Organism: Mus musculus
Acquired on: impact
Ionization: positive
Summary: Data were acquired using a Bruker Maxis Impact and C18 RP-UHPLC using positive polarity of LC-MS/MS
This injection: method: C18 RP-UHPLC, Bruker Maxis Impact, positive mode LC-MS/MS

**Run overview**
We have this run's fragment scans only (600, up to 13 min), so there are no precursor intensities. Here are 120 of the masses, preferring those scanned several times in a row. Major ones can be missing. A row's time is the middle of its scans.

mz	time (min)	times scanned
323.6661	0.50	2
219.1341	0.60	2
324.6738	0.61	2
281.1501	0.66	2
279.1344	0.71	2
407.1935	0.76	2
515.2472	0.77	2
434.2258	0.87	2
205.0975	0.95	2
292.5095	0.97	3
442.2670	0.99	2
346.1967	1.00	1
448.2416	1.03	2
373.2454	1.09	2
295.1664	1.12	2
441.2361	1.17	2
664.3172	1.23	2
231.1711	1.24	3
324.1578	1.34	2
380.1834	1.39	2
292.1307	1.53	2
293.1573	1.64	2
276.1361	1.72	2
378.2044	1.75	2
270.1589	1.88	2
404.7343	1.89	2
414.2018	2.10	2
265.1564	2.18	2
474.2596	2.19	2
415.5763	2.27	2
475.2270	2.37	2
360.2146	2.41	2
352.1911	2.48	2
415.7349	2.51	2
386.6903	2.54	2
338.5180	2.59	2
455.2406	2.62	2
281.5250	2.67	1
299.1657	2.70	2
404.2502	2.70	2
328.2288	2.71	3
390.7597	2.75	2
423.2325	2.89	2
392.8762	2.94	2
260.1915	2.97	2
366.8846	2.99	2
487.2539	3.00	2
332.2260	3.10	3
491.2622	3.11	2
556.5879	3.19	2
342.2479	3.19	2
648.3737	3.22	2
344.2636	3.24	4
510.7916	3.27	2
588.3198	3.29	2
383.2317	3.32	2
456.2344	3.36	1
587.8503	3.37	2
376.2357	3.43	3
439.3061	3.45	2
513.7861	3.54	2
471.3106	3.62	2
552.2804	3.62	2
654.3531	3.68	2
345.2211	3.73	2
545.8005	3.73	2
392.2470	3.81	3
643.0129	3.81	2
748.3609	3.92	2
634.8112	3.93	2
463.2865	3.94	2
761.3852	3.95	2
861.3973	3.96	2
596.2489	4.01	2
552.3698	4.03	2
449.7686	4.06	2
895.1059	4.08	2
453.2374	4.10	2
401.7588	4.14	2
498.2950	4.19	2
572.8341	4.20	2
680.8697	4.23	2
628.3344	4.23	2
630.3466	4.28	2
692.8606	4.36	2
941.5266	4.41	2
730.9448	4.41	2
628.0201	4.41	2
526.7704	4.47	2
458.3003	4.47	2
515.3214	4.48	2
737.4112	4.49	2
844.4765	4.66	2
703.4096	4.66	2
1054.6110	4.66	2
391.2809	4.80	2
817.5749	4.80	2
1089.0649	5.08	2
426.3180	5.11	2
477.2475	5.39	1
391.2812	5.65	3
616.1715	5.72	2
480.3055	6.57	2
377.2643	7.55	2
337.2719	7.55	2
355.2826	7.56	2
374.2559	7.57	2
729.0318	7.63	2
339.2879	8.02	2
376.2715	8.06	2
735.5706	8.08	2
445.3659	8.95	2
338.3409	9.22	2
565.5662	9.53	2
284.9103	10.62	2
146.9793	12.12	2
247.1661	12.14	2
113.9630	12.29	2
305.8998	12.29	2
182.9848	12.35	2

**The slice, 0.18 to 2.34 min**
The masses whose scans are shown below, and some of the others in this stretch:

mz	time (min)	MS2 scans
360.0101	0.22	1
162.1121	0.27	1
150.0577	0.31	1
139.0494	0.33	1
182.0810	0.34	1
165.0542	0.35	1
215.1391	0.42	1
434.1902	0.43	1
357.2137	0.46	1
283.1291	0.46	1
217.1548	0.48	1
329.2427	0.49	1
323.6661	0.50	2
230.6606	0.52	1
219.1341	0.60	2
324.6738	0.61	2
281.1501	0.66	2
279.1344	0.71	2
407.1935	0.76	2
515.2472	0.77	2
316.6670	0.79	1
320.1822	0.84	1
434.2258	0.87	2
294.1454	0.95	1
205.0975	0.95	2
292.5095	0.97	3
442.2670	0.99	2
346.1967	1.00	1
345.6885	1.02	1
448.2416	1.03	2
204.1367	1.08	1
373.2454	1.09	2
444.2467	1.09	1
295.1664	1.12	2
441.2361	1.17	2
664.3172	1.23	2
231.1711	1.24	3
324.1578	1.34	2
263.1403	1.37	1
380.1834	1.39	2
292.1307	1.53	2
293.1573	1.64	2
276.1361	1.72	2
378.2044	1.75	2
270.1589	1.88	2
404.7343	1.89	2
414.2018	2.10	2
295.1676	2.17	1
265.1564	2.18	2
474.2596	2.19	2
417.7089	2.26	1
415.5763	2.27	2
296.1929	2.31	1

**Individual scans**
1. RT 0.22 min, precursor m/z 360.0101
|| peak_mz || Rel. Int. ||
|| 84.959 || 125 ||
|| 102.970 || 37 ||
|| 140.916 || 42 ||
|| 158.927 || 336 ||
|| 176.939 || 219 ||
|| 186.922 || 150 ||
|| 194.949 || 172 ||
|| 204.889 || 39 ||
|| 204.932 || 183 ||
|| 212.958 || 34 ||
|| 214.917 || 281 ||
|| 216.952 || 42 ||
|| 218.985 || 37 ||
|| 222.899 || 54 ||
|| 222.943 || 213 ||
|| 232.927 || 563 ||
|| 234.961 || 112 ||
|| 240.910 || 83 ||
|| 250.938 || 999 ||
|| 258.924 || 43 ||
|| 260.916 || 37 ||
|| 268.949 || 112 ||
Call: Reads as inorganic or metal-containing ion.

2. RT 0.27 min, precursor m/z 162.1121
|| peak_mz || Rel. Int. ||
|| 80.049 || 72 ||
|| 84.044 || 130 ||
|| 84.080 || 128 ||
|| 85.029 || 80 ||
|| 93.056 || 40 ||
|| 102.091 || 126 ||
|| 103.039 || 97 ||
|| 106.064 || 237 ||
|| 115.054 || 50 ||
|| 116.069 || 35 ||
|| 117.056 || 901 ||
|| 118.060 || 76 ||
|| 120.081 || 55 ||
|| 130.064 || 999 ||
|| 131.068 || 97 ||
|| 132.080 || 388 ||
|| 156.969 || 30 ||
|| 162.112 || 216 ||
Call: Composition C7H16NO3+; not identified further. Some main peaks are unassigned, so the spectrum may be mixed.

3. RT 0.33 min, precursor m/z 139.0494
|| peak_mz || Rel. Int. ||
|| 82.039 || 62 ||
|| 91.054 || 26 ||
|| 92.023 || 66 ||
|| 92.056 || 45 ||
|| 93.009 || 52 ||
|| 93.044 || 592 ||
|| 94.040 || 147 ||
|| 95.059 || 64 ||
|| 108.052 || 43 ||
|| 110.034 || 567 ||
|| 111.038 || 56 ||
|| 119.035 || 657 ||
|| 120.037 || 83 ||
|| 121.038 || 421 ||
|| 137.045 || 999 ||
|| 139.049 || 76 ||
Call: Ion C6H7N2O2+, likely [M+H]+ of C6H6N2O2; structure open. Some main peaks are unassigned, so the spectrum may be mixed.

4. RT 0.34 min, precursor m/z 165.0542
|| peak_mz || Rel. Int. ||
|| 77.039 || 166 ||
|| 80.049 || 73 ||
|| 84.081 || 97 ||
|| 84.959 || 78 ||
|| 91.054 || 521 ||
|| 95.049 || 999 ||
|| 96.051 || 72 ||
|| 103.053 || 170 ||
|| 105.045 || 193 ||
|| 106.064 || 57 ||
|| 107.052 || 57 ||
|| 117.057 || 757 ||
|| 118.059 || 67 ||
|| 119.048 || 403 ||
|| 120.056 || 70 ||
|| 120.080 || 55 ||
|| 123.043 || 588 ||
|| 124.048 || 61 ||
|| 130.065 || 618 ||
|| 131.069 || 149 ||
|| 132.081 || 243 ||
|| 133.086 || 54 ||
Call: Ion formula probably C9H9O3+.
Fragment ions: 123.043 = C7H7O2+ loss of C2H2O | 119.048 = C8H7O+ loss of CH2O2 | 103.053 = C8H7+ loss of CH2O3 | 95.049 = C6H7O+ loss of C3H2O2 | 91.054 = C7H7+ loss of C2H2O3 | 77.039 = C6H5+ loss of C3H4O3

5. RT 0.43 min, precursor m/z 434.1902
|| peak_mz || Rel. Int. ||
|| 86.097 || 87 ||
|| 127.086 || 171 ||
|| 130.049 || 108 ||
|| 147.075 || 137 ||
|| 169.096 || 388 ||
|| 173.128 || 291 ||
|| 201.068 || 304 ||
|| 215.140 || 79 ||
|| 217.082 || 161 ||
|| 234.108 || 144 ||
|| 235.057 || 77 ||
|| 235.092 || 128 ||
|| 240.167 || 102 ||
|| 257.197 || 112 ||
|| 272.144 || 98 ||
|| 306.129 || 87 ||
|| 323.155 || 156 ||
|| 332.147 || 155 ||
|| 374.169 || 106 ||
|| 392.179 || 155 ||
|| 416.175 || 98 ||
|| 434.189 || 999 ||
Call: Ion C17H32N5O4S2+, likely [M+H]+ of C17H31N5O4S2; structure open. A better scan would help confirm this.
Fragment ions: 434.189 = C17H32N5O4S2+ precursor | 416.175 = C17H30N5O3S2+ loss of H2O | 392.179 = C15H30N5O3S2+ loss of C2H2O | 374.169 = C15H28N5O2S2+ loss of C2H4O2 | 332.147 = C14H26N3O2S2+ | 323.155 = C12H27N4O2S2+ | 306.129 = C12H24N3O2S2+ | 257.197 = C12H25N4O2+ | 235.092 = C9H19N2OS2+ | 173.128 = C8H17N2O2+ | 169.096 = C8H13N2O2+ | 147.075 = C5H11N2O3+ | 130.049 = C5H8NO3+ | 127.086 = C6H11N2O+ | 86.097 = C5H12N+

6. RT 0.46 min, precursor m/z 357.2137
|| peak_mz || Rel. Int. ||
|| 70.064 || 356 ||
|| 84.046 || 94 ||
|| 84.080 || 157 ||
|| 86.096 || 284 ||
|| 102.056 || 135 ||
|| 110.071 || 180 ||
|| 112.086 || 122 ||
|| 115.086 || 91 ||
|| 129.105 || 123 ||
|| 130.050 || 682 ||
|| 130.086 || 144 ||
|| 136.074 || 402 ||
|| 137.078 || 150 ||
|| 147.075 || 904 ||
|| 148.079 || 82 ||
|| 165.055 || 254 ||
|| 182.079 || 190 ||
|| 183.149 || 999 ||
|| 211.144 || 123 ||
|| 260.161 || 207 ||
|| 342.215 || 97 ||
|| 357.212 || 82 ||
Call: Ion formula probably C16H29N4O5+. This spectrum alone may not be enough to confirm it.
Fragment ions: 357.212 = C16H29N4O5+ precursor | 211.144 = C11H19N2O2+ | 183.149 = C10H19N2O+ | 182.079 = C9H12NO3+ | 147.075 = C5H11N2O3+ | 136.074 = C8H10NO+ | 130.086 = C6H12NO2+ | 130.050 = C5H8NO3+ | 115.086 = C5H11N2O+ | 112.086 = C5H10N3+ | 110.071 = C5H8N3+ | 102.056 = C4H8NO2+ | 86.096 = C5H12N+ | 84.080 = C5H10N+ | 70.064 = C4H8N+
Ranked candidates for C16H28N4O5 [M+H]+: Gln-Pro-Ile, CCC(C)C(NC(=O)C1CCCN1C(=O)C(N)CCC(N)=O)C(=O)O: 12% | not listed: 88%

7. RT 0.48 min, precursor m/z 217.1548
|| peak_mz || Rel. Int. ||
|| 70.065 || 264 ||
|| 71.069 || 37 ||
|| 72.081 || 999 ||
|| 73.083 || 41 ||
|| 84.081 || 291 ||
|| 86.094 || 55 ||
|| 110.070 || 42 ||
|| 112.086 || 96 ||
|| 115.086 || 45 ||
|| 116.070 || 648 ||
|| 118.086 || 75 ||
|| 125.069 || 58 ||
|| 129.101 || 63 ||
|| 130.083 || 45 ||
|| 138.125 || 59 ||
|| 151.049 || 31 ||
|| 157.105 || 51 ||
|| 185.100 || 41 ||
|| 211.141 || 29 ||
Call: Ion C10H21N2O3+, likely [M+H]+ of C10H20N2O3; structure open. Likely class: Carboxylic acids and derivatives. A better scan would help confirm this.
Fragment ions: 138.125 = C9H16N+ loss of CH5NO3 | 118.086 = C5H12NO2+ loss of C5H9NO | 116.070 = C5H10NO2+ | 115.086 = C5H11N2O+ | 86.094 = C5H12N+ | 84.081 = C5H10N+ | 72.081 = C4H10N+ | 70.065 = C4H8N+

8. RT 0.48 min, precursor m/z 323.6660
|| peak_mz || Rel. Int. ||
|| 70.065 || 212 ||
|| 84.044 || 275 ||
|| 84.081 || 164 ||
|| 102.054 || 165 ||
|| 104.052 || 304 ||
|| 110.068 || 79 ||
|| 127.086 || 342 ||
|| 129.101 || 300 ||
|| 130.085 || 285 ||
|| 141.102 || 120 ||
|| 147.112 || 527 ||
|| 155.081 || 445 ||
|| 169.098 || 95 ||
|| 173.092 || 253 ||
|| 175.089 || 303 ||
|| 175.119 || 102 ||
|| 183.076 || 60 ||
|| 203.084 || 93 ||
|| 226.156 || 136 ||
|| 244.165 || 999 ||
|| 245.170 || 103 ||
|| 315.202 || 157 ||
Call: Low-mass fragments fit 102.054 C4H8NO2+, 84.081 C5H10N+, 84.044 C4H6NO+, 70.065 C4H8N+. Possible markers: 84.081 (lysine or pipecolate immonium), 84.044 (glutamate or glutamine fragment), 70.065 (proline immonium). Formula: undetermined. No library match.

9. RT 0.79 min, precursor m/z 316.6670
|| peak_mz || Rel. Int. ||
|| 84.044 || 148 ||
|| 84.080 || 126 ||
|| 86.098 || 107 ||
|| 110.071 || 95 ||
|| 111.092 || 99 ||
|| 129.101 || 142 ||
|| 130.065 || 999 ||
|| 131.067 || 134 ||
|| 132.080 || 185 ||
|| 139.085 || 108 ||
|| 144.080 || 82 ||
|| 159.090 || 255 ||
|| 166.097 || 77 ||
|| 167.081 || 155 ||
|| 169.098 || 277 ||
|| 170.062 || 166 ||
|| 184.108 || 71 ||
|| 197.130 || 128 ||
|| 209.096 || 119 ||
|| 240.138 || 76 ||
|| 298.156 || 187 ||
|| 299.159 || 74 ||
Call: Low-mass fragments fit 111.092 C6H11N2+, 84.080 C5H10N+. Formula: undetermined. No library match.

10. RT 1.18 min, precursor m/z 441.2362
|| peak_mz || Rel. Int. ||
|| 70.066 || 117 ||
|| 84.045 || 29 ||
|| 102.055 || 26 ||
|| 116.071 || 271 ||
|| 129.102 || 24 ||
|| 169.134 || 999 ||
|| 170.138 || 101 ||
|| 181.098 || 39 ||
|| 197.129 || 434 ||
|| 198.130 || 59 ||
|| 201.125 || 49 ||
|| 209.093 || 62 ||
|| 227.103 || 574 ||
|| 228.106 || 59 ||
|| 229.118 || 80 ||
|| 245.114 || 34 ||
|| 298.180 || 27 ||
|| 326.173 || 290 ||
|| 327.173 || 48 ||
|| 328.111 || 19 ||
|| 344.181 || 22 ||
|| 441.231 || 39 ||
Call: Ion C20H33N4O7+, likely [M+H]+ of C20H32N4O7; structure open. Likely class: Polypeptides.
Fragment ions: 441.231 = C20H33N4O7+ precursor | 201.125 = C14H17O+ | 169.134 = C9H17N2O+ | 116.071 = C5H10NO2+ | 70.066 = C4H8N+
Ranked candidates for C20H32N4O7 [M+H]+: CC(C)C(NC(=O)C1CCCN1)C(=O)NC(CCC(=O)O)C(=O)N1CCCC1C(=O)O (in silico): 22% | not listed: 78%

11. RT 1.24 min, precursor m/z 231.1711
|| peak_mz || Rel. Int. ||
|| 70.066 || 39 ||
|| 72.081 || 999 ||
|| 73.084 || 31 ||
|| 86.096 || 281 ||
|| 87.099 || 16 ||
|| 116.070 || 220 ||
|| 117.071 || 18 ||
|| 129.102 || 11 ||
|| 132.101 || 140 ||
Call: Ion C11H23N2O3+, likely [M+H]+ of C11H22N2O3; structure open. Likely class: Carboxylic acids and derivatives.
Fragment ions: 132.101 = C6H14NO2+ loss of C5H9NO | 116.070 = C5H10NO2+ | 86.096 = C5H12N+ | 72.081 = C4H10N+

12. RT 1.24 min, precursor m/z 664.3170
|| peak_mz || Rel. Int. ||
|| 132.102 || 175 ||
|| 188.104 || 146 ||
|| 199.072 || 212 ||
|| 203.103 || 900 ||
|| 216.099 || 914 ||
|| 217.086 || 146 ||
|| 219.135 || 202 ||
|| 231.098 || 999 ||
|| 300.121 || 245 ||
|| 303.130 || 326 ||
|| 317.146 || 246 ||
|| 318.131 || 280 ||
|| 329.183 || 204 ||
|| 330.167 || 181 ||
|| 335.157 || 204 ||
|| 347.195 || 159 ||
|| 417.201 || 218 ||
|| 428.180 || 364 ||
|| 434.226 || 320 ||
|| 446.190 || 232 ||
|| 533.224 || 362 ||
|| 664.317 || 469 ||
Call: Ion C26H46N7O13+, likely [M+H]+ of C26H45N7O13; structure open. Likely class: Carboxylic acids and derivatives.
Fragment ions: 664.317 = C26H46N7O13+ precursor | 417.201 = C15H33N2O11+ | 132.102 = C6H14NO2+
Ranked candidates for C26H45N7O13 [M+H]+: CC(C)CC(NC(=O)C(CO)NC(=O)C(CCC(N)=O)NC(=O)C(CO)NC(=O)C(CCC(=O)O)NC(=O)C(N)C(C)O)C(=O)O (in silico): 13% | not listed: 87%

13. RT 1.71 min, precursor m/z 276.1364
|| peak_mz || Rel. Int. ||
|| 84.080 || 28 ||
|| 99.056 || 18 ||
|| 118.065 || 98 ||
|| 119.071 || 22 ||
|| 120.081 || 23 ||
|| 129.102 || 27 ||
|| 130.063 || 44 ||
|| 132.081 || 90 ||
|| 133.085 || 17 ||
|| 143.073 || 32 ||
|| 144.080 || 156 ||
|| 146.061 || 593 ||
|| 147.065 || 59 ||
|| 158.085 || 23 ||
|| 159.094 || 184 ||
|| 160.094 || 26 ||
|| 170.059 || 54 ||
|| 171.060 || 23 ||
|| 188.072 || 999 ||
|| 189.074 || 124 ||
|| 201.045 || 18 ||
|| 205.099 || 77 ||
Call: Composition C14H18N3O3+; not identified further.

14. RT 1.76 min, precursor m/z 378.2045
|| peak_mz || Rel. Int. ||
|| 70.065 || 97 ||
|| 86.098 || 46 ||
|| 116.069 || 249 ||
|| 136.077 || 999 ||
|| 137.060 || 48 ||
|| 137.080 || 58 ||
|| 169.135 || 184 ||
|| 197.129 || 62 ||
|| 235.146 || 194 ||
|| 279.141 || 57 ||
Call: Ion formula probably C19H28N3O5+. A better scan would help confirm this.

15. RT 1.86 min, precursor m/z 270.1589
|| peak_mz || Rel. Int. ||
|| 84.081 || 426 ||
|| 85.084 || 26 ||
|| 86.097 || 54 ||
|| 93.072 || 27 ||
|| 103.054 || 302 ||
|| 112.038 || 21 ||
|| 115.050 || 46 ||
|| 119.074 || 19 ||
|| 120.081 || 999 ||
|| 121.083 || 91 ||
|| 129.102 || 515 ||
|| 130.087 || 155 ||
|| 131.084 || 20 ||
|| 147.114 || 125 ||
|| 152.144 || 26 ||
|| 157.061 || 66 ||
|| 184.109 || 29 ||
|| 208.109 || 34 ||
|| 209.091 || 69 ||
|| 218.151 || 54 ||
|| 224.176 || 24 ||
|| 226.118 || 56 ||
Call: Formula candidates: C16H20N3O+ 0.80. The first would be C16H19N3O as [M+H]+. Assuming C16H20N3O+: peaks explained: 147.114 C11H15+, 103.054 C8H7+, 86.097 C5H12N+, 84.081 C5H10N+. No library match.

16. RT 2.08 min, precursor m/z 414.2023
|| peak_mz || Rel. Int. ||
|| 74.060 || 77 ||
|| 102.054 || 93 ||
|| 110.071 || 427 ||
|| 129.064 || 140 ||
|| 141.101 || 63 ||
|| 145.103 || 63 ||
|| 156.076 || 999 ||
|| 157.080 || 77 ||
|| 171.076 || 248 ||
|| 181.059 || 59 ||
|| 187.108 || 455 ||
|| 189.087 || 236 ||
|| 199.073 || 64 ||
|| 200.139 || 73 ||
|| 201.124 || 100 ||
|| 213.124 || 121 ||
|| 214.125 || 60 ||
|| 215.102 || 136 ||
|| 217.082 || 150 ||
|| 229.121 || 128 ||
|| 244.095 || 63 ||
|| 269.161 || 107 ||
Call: Low-mass fragments fit 102.054 C4H8NO2+, 74.060 C3H8NO+. Formula: undetermined. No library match.

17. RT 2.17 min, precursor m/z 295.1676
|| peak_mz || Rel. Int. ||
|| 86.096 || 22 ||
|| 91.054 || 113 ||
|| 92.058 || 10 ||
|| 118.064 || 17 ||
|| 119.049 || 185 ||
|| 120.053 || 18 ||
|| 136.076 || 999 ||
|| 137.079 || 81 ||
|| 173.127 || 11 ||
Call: H-Tyr-Leu-OH, CC(C)CC(NC(=O)C(N)Cc1ccc(O)cc1)C(=O)O or a close isomer (C15H22N2O4, [M+H]+). Likely class: Carboxylic acids and derivatives.
Fragment ions: 136.076 = C8H10NO+ | 119.049 = C8H7O+ | 91.054 = C7H7+
Ranked candidates for C15H22N2O4 [M+H]+: H-Tyr-Leu-OH, CC(C)CC(NC(=O)C(N)Cc1ccc(O)cc1)C(=O)O: 41% | H-Tyr-Ile-OH, CCC(C)C(NC(=O)C(N)Cc1ccc(O)cc1)C(=O)O: 9% | not listed: 50%

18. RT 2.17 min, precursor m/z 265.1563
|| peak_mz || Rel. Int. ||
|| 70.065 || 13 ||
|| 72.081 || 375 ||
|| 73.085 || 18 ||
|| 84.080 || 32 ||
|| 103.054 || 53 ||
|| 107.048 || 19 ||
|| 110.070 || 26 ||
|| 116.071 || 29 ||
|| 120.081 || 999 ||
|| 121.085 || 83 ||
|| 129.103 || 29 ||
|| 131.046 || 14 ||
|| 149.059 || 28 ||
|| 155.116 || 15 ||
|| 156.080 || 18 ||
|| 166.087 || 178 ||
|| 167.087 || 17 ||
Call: Ion C14H21N2O3+, likely [M+H]+ of C14H20N2O3; structure open. Likely class: Carboxylic acids and derivatives.
Fragment ions: 103.054 = C8H7+ | 72.081 = C4H10N+
Ranked candidates for C14H20N2O3 [M+H]+: Valylphenylalanine, CC(C)C(N)C(=O)NC(Cc1ccccc1)C(=O)O: 10% | not listed: 90%

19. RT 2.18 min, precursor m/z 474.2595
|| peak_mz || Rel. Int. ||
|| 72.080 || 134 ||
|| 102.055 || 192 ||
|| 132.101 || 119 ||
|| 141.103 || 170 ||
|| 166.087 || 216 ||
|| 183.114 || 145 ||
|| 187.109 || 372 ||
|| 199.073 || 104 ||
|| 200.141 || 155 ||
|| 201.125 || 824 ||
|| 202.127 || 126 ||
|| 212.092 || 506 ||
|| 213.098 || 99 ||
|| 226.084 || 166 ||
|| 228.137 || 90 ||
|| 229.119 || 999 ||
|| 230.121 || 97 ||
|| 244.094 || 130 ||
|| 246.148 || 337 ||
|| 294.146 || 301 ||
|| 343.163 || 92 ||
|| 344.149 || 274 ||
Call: Low-mass fragments fit 141.103 C7H13N2O+, 102.055 C4H8NO2+, 72.080 C4H10N+. Formula: undetermined. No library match.

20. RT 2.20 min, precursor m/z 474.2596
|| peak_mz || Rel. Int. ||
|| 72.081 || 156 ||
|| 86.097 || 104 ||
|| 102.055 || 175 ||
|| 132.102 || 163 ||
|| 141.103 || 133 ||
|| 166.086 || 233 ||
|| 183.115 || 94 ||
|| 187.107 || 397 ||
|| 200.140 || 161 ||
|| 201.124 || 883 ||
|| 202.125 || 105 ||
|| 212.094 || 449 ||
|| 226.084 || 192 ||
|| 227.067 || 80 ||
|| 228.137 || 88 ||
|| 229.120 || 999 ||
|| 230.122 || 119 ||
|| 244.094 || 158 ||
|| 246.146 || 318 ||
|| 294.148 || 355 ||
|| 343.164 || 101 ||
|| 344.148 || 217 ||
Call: Low-mass fragments fit 141.103 C7H13N2O+, 102.055 C4H8NO2+, 86.097 C5H12N+, 72.081 C4H10N+. Formula: undetermined. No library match.

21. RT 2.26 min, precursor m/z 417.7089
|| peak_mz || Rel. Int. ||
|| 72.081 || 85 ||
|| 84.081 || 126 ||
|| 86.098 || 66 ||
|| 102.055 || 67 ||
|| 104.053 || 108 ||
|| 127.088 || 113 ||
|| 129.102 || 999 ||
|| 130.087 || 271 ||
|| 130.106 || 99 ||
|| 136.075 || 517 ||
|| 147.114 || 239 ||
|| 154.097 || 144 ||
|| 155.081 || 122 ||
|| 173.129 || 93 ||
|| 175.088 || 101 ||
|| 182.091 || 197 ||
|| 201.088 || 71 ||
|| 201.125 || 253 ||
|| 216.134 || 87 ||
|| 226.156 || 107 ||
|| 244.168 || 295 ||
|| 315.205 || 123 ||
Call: Low-mass fragments fit 130.087 C6H12NO2+, 102.055 C4H8NO2+, 84.081 C5H10N+, 72.081 C4H10N+. Formula: undetermined. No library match.

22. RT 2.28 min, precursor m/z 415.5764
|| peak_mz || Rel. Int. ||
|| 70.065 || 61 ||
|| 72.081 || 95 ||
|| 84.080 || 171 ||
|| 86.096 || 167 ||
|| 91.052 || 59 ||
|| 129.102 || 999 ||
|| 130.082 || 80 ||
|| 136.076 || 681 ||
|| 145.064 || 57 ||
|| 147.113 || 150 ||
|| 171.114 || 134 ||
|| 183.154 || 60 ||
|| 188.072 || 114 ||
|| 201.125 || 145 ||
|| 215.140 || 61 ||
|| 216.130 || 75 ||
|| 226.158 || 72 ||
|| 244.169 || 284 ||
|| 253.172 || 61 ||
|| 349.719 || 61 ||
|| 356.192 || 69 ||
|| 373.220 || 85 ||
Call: Low-mass fragments fit 86.096 C5H12N+, 84.080 C5H10N+, 72.081 C4H10N+, 70.065 C4H8N+. Possible markers: 86.096 (leucine or isoleucine immonium), 84.080 (lysine or pipecolate immonium). Formula: undetermined. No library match.

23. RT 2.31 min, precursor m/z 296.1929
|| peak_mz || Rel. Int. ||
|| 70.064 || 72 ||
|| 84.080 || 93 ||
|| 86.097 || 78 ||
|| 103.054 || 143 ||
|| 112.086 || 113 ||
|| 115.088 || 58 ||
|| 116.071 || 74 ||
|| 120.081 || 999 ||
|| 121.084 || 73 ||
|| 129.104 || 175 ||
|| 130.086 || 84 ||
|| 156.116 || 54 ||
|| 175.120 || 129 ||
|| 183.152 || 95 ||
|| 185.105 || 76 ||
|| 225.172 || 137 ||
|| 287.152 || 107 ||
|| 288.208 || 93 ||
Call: Low-mass fragments fit 116.071 C5H10NO2+, 86.097 C5H12N+, 84.080 C5H10N+, 70.064 C4H8N+. Formula candidates: C15H26N3O3+ 0.16. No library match.

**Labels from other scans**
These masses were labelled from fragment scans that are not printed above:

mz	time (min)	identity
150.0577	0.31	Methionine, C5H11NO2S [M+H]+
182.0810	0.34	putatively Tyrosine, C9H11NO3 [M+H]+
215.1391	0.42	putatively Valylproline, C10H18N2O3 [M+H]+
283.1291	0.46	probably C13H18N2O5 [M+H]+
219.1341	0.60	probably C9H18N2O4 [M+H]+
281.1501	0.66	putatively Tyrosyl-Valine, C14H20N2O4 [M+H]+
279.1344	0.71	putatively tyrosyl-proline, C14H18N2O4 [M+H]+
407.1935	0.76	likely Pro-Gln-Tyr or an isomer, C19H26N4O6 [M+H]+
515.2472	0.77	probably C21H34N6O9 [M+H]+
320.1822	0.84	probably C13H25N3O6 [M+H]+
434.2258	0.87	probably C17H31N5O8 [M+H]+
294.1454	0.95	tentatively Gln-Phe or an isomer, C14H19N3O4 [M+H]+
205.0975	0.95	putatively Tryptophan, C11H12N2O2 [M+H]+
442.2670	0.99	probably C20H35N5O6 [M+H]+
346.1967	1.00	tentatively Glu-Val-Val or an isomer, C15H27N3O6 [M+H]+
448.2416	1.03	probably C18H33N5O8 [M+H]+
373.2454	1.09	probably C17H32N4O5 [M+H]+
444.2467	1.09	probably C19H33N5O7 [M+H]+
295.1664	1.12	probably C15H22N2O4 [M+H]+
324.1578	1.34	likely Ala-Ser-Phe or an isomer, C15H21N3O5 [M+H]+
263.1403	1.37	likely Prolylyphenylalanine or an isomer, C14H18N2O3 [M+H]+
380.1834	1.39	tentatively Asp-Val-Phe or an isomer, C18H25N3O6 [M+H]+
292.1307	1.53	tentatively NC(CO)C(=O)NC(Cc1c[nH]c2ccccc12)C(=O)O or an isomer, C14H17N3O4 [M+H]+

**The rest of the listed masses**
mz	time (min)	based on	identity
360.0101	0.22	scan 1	probably an inorganic or metal-containing ion
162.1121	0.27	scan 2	probably C7H16NO3+ (the spectrum may be mixed)
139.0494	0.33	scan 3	probably C6H6N2O2 [M+H]+ (the spectrum may be mixed)
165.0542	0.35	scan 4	tentatively C9H9O3+
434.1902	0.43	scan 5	probably C17H31N5O4S2 [M+H]+
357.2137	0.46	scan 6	tentatively C16H29N4O5+
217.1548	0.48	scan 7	probably C10H20N2O3 [M+H]+
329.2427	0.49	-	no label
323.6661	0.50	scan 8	no label
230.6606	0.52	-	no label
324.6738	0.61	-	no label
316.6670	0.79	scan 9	no label
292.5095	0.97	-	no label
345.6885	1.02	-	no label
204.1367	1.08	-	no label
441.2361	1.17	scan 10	probably C20H32N4O7 [M+H]+
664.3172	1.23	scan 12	probably C26H45N7O13 [M+H]+
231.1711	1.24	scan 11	probably C11H22N2O3 [M+H]+
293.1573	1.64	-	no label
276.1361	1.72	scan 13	probably C14H18N3O3+
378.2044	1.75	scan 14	tentatively C19H28N3O5+
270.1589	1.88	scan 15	no label
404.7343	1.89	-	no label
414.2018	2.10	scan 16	no label
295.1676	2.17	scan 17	H-Tyr-Leu-OH or an isomer, C15H22N2O4 [M+H]+
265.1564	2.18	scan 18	probably C14H20N2O3 [M+H]+
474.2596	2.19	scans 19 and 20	no label
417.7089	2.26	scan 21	no label
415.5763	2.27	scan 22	no label
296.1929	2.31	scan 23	no label